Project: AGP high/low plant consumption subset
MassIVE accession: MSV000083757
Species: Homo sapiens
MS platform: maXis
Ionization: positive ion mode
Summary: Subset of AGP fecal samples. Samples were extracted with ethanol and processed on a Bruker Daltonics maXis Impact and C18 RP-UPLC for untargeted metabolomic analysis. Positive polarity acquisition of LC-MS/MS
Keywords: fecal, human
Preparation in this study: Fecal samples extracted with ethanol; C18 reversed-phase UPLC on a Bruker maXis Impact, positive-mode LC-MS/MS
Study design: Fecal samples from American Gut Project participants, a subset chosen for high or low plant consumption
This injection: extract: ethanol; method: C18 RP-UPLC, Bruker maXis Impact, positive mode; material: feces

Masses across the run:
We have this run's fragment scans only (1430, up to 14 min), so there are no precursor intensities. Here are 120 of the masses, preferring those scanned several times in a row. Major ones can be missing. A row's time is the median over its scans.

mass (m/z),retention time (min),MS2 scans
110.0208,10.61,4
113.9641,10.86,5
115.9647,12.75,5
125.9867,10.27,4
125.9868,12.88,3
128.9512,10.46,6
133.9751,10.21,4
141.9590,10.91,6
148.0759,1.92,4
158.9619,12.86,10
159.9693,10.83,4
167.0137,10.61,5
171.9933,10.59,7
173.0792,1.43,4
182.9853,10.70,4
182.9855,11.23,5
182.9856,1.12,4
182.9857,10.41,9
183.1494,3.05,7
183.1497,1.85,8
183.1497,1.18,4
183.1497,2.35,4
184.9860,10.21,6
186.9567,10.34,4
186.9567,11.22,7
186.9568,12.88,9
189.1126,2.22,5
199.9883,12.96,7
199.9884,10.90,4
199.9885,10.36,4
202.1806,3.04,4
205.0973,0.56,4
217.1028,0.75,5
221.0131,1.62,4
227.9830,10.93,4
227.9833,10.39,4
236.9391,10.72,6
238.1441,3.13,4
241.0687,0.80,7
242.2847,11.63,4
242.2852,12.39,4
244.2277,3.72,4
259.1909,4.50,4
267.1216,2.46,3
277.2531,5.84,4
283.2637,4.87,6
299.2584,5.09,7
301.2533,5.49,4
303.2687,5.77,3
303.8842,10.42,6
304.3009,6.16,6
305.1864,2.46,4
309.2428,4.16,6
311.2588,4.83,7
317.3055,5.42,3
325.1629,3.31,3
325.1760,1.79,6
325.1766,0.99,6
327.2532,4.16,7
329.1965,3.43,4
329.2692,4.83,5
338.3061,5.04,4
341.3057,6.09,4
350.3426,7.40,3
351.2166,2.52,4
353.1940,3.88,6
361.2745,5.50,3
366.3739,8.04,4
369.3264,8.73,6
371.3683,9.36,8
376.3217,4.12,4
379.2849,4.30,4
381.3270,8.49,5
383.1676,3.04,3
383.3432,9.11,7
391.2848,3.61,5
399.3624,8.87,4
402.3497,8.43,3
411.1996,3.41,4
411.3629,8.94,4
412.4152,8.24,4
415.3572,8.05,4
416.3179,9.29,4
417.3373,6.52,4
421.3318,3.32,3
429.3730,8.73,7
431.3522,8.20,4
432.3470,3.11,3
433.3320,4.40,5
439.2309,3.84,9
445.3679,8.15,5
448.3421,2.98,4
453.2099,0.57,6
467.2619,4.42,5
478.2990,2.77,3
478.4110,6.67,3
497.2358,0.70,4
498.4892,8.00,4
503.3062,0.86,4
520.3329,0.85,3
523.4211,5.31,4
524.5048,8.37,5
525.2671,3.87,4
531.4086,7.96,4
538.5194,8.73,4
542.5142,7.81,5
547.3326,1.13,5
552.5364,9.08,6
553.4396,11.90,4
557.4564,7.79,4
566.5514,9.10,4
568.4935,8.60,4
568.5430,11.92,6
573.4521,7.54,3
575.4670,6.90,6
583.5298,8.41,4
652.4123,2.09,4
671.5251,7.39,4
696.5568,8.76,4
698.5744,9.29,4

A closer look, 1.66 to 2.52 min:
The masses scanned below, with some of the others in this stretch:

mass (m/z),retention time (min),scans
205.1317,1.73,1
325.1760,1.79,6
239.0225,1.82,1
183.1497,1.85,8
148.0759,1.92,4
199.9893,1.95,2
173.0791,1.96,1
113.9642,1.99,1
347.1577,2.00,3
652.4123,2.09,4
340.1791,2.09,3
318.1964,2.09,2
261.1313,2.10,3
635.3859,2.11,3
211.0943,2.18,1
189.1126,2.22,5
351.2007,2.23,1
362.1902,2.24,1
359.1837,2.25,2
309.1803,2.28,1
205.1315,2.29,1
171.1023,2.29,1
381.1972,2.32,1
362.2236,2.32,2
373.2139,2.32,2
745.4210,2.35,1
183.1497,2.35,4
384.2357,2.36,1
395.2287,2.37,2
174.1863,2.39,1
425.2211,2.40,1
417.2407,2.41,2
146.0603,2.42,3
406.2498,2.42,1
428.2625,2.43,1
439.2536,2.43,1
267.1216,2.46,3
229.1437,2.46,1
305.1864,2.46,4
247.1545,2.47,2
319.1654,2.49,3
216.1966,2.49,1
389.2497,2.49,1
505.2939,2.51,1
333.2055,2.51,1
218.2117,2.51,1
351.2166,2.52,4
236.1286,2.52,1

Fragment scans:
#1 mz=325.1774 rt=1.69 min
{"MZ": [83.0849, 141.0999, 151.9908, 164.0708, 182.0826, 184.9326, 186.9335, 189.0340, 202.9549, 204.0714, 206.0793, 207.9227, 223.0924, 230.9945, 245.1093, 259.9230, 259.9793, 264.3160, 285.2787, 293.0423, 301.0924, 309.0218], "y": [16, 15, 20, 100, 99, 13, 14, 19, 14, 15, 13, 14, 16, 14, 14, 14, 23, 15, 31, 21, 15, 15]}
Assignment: Best ion formula, uncertain: C16H25N2O5+. The call may need more than this one scan. Much of the strong signal is not assigned to this ion.

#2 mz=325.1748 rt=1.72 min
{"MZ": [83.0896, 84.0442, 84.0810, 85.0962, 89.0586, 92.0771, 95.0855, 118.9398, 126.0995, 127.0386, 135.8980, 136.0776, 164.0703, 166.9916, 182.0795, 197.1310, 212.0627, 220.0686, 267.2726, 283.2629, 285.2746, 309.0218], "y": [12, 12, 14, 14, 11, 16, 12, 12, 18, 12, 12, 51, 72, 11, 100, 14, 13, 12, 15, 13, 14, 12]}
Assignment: Best ion formula, uncertain: C16H25N2O5+. The call may need more than this one scan.

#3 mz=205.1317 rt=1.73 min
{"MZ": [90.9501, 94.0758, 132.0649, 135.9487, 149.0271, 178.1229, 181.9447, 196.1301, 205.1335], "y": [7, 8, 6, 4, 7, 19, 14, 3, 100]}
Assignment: The ion is C10H18N2NaO+. This ion alone may not settle the call.

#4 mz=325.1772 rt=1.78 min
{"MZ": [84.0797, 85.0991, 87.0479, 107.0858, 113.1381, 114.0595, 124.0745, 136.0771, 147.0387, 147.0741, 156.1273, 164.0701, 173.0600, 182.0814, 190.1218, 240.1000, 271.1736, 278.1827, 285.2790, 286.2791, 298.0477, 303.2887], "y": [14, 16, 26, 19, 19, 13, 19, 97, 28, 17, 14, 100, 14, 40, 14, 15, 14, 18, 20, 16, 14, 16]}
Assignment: Best ion formula, uncertain: C16H25N2O5+. The call may need more than this one scan.

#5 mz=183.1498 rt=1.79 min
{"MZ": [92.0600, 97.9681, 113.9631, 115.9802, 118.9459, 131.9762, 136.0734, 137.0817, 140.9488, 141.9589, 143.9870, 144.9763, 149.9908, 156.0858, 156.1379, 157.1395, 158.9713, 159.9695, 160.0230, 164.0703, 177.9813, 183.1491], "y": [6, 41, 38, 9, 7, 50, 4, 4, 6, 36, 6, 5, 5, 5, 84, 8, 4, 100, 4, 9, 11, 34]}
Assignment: Best ion formula, uncertain: C10H19N2O+. The call may need more than this one scan. Much of the strong signal is not assigned to this ion.

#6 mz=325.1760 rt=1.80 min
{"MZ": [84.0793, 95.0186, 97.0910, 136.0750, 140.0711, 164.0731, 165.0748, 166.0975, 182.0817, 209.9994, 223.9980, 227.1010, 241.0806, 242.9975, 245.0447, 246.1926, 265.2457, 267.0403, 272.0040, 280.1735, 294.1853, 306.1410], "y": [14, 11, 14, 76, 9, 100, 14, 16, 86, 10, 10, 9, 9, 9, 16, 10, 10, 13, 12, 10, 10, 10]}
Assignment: Best ion formula, uncertain: C16H25N2O5+. The call may need more than this one scan.

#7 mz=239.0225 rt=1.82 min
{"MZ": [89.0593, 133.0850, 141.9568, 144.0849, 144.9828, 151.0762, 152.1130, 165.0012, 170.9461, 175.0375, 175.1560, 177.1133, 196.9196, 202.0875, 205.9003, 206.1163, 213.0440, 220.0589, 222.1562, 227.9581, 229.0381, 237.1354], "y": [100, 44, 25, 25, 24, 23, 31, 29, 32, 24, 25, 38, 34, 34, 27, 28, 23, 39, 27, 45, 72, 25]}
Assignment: Unknown.

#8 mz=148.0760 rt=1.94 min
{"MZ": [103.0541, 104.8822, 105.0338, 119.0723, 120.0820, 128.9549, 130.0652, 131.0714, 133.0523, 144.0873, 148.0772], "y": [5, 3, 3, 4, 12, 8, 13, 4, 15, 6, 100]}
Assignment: Tentatively 3-methyl-2-oxindole, CC1C(O)=Nc2ccccc21 (C9H9NO, [M+H]+). Estimated probability 0.55.
Possible structures for C9H9NO [M+H]+ (probability):
- 55% 3-methyl-2-oxindole, CC1C(O)=Nc2ccccc21
- 45% other

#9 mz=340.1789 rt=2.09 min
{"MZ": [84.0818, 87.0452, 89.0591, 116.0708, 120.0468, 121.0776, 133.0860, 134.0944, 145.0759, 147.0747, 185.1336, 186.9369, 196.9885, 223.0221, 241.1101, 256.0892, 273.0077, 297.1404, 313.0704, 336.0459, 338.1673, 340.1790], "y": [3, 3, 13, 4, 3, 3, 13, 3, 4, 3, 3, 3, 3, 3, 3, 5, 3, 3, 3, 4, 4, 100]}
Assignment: Low-mass fragments fit 133.0860 C6H13O3+, 116.0708 C5H10NO2+. Possible markers: 133.0860 (polyethylene glycol unit).

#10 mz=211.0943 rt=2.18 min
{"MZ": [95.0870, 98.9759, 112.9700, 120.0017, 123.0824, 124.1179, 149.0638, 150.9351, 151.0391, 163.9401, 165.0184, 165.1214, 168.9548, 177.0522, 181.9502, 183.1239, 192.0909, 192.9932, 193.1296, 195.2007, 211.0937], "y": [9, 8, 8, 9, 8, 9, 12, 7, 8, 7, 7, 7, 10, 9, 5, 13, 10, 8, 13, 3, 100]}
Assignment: The ion is C9H16NaO4+. This ion alone may not settle the call.

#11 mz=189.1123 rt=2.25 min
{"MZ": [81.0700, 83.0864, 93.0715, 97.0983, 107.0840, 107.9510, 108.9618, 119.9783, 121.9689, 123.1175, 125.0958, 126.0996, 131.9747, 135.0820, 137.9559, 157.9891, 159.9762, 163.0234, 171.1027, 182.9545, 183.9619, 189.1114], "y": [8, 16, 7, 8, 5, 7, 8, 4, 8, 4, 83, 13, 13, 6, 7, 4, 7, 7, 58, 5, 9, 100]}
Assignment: Fragments: 171.1027 C9H15O3+, 125.0958 C8H13O+, 83.0864 C6H11+, 81.0700 C6H9+. Ion C9H17O4+, likely [M+H]+ of C9H16O4; structure open. Estimated probability 0.93.
Possible structures for C9H16O4 [M+H]+ (probability):
- 13% Azelaic acid, O=C(O)CCCCCCCC(=O)O
- 87% other

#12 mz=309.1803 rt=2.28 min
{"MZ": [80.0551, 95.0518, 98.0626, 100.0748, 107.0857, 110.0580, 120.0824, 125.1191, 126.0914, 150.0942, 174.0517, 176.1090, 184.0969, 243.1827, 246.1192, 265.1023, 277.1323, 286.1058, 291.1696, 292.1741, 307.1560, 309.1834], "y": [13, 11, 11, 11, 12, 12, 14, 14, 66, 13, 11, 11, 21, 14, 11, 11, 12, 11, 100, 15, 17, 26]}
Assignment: Precursor loses H2O to 291.1696. Low-mass fragments fit 126.0914 C7H12NO+, 107.0857 C8H11+.

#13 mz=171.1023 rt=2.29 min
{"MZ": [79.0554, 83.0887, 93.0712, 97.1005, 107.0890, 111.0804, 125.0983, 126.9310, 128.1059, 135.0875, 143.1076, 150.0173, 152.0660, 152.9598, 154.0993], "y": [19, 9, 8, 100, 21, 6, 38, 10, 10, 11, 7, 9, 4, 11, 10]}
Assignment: Comes out with scan 11, and the two masses fit one molecule, C9H16O4, as [M+H]+ there and [M+H-H2O]+ here. So this ion is probably C9H15O3+.

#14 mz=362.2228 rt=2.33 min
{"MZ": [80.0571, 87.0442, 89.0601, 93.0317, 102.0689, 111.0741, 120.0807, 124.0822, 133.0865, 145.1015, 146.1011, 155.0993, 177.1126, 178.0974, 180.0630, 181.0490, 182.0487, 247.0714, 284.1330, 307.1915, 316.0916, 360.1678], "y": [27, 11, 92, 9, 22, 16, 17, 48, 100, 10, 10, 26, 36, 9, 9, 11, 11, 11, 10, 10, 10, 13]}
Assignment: Low-mass fragments fit 145.1015 C11H13+, 133.0865 C6H13O3+, 89.0601 C4H9O2+, 87.0442 C4H7O2+. Possible markers: 133.0865 (polyethylene glycol unit), 89.0601 (polyethylene glycol unit).

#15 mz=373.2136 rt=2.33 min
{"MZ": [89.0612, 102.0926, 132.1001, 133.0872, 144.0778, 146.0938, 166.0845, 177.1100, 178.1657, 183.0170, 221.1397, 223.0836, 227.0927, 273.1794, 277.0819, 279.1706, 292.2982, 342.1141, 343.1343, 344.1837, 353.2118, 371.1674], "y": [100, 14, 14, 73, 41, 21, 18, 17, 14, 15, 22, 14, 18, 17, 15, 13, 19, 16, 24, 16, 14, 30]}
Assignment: Low-mass fragments fit 144.0778 C5H10N3O2+.

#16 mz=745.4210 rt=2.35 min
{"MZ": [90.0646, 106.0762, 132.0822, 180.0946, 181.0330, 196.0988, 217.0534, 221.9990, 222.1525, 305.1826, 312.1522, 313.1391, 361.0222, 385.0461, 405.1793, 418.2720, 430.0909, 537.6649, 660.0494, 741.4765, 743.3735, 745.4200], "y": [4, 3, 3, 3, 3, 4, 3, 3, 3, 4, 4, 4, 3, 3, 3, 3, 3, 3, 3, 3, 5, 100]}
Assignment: Best ion formula, uncertain: C32H66NaO17+. This ion alone may not settle the call.

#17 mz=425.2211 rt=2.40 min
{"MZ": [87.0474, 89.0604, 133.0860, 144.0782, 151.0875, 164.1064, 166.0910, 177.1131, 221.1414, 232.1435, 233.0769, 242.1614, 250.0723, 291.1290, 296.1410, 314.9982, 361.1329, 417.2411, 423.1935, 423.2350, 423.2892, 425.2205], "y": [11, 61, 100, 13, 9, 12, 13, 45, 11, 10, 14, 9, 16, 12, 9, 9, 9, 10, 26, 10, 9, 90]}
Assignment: Low-mass fragments fit 151.0875 C8H11N2O+, 133.0860 C6H13O3+, 89.0604 C4H9O2+. Possible markers: 133.0860 (polyethylene glycol unit), 89.0604 (polyethylene glycol unit).

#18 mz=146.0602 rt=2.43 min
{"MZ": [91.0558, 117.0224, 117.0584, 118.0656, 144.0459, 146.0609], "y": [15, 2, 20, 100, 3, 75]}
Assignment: The ion is C9H8NO+. Estimated probability 1.00.

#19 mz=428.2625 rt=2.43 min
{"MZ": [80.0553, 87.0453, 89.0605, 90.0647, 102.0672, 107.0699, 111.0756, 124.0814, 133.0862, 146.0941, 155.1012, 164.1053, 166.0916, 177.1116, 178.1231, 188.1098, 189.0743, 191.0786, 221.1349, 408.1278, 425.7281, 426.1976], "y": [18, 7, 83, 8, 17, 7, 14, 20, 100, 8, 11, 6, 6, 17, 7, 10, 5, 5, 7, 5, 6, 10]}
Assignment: Low-mass fragments fit 133.0862 C6H13O3+, 89.0605 C4H9O2+. Possible markers: 133.0862 (polyethylene glycol unit), 89.0605 (polyethylene glycol unit).

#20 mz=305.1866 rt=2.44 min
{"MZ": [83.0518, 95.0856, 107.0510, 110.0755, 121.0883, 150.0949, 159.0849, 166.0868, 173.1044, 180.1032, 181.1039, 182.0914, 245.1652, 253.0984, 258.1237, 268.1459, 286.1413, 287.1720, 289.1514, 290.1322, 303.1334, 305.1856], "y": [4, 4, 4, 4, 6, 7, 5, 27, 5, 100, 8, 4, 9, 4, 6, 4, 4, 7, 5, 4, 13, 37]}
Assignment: Best ion formula, uncertain: C17H25N2O3+. Estimated probability 0.61.

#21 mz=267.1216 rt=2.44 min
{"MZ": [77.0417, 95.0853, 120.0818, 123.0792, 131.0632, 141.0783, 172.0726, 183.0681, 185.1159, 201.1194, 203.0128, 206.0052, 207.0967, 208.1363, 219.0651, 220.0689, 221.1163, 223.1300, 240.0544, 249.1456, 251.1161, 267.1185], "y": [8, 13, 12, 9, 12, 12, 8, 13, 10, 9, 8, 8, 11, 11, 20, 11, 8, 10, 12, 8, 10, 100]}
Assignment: Precursor loses CH2O2 to 221.1163. Low-mass fragments fit 172.0726 C6H10N3O3+, 120.0818 C8H10N+. Possible markers: 120.0818 (phenylalanine immonium).

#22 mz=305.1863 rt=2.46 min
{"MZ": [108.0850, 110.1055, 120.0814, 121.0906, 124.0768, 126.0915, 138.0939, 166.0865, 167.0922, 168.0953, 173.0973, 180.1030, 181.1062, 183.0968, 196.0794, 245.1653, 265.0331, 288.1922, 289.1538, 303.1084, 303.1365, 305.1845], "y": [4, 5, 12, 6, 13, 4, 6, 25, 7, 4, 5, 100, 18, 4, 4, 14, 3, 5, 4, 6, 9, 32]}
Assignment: Candidate ion formulas, none certain: C17H25N2O3+, score 0.48. Precursor loses C2H4O2 to 245.1653. Low-mass fragments fit 120.0814 C8H10N+.

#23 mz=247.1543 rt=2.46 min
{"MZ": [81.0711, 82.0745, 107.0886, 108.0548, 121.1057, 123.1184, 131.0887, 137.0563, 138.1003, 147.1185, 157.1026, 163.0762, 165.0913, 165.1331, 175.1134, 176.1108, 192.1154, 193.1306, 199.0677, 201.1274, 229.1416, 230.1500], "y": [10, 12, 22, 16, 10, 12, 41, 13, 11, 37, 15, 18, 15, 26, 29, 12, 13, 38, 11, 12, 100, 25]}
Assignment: Fragments: 175.1134 C12H15O+, 165.0913 C10H13O2+, 163.0762 C10H11O2+. Ion C12H23O5+, likely [M+H]+ of C12H22O5; structure open. Much of the strong signal is not assigned to this ion.

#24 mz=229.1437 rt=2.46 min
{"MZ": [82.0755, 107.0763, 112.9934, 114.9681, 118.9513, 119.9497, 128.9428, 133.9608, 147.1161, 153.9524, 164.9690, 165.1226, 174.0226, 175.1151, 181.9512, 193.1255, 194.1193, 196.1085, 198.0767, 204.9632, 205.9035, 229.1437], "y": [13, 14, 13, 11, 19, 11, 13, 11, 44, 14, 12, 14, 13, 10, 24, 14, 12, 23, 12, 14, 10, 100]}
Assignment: Best ion formula, uncertain: C12H21O4+. Much of the strong signal is not assigned to this ion.

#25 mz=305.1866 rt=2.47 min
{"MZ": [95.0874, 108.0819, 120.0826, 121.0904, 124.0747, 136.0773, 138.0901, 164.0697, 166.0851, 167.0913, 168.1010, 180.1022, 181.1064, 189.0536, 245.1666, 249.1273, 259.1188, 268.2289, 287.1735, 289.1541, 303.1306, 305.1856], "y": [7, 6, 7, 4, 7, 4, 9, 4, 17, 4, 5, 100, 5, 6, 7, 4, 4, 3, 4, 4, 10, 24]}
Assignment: Candidate ion formulas, none certain: C17H25N2O3+, score 0.36.

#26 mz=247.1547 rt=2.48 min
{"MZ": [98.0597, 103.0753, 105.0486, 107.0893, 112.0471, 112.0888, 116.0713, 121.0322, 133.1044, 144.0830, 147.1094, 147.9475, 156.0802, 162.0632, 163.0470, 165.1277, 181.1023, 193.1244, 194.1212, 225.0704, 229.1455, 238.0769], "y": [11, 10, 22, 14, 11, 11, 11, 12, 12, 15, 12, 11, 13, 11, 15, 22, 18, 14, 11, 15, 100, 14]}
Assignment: The ion is C12H23O5+. This scan alone may not settle the call. Much of the strong signal is not assigned to this ion.

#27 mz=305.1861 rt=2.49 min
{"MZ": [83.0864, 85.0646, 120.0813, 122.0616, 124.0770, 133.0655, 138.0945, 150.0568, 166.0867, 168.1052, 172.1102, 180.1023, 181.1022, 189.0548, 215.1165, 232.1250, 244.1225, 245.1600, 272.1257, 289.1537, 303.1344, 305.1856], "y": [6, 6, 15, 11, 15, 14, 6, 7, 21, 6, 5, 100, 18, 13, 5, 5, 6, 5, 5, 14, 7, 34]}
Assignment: Best ion formula, uncertain: C17H25N2O3+. Estimated probability 0.59.

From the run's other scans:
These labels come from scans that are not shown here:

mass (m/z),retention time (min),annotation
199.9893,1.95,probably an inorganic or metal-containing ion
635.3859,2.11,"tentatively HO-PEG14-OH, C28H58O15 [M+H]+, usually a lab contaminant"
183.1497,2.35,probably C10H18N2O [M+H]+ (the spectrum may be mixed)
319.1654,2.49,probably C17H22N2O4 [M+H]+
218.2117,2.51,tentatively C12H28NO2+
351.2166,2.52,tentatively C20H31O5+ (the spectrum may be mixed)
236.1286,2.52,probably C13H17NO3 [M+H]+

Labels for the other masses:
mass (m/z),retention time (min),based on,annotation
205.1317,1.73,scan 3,probably C10H18N2NaO+
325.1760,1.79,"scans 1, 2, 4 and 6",tentatively C16H25N2O5+ (the spectrum may be mixed)
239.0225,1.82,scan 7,unlabelled
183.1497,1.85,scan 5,tentatively C10H19N2O+ (the spectrum may be mixed)
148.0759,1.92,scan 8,"tentatively 3-methyl-2-oxindole, C9H9NO [M+H]+"
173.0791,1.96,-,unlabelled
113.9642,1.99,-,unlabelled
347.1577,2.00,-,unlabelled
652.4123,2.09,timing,"probably [M+NH4]+ of the molecule that gives 635.3859 (tentatively HO-PEG14-OH), usually a lab contaminant"
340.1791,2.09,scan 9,unlabelled
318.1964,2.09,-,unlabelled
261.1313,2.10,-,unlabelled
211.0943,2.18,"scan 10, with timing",probably [M+Na]+ of the molecule that gives 189.1126 (C9H16O4)
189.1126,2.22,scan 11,probably C9H16O4 [M+H]+
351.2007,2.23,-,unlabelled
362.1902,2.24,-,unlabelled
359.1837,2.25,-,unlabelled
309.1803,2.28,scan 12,unlabelled
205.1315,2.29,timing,probably [M+Na]+ of the molecule that gives 183.1497 (C10H18N2O)
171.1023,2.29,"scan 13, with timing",probably [M+H-H2O]+ of the molecule that gives 189.1126 (C9H16O4)
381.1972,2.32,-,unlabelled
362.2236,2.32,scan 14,unlabelled
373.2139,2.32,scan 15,unlabelled
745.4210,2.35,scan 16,tentatively C32H66NaO17+
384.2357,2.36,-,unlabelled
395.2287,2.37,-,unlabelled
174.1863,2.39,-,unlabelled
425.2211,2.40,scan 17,unlabelled
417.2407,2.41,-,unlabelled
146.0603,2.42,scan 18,C9H8NO+
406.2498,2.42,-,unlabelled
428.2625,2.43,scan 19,unlabelled
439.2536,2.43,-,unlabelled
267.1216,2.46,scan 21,unlabelled
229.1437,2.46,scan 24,tentatively C12H21O4+ (the spectrum may be mixed)
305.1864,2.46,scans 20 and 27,tentatively C17H25N2O3+
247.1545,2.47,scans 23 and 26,probably C12H22O5 [M+H]+ (the spectrum may be mixed)
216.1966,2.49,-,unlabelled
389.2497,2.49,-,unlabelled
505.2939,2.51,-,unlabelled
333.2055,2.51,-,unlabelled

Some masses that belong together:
- At 2.11 min, 2 masses probably come from one molecule, tentatively HO-PEG14-OH (C28H58O15), usually a lab contaminant: 635.3859 [M+H]+ and 652.4123 [M+NH4]+.
- At 2.22 min, 3 masses probably come from one molecule, C9H16O4: 189.1126 [M+H]+, 211.0943 [M+Na]+ and 171.1023 [M+H-H2O]+.
- At 2.35 min, 2 masses probably come from one molecule, C10H18N2O: 183.1497 [M+H]+ and 205.1315 [M+Na]+.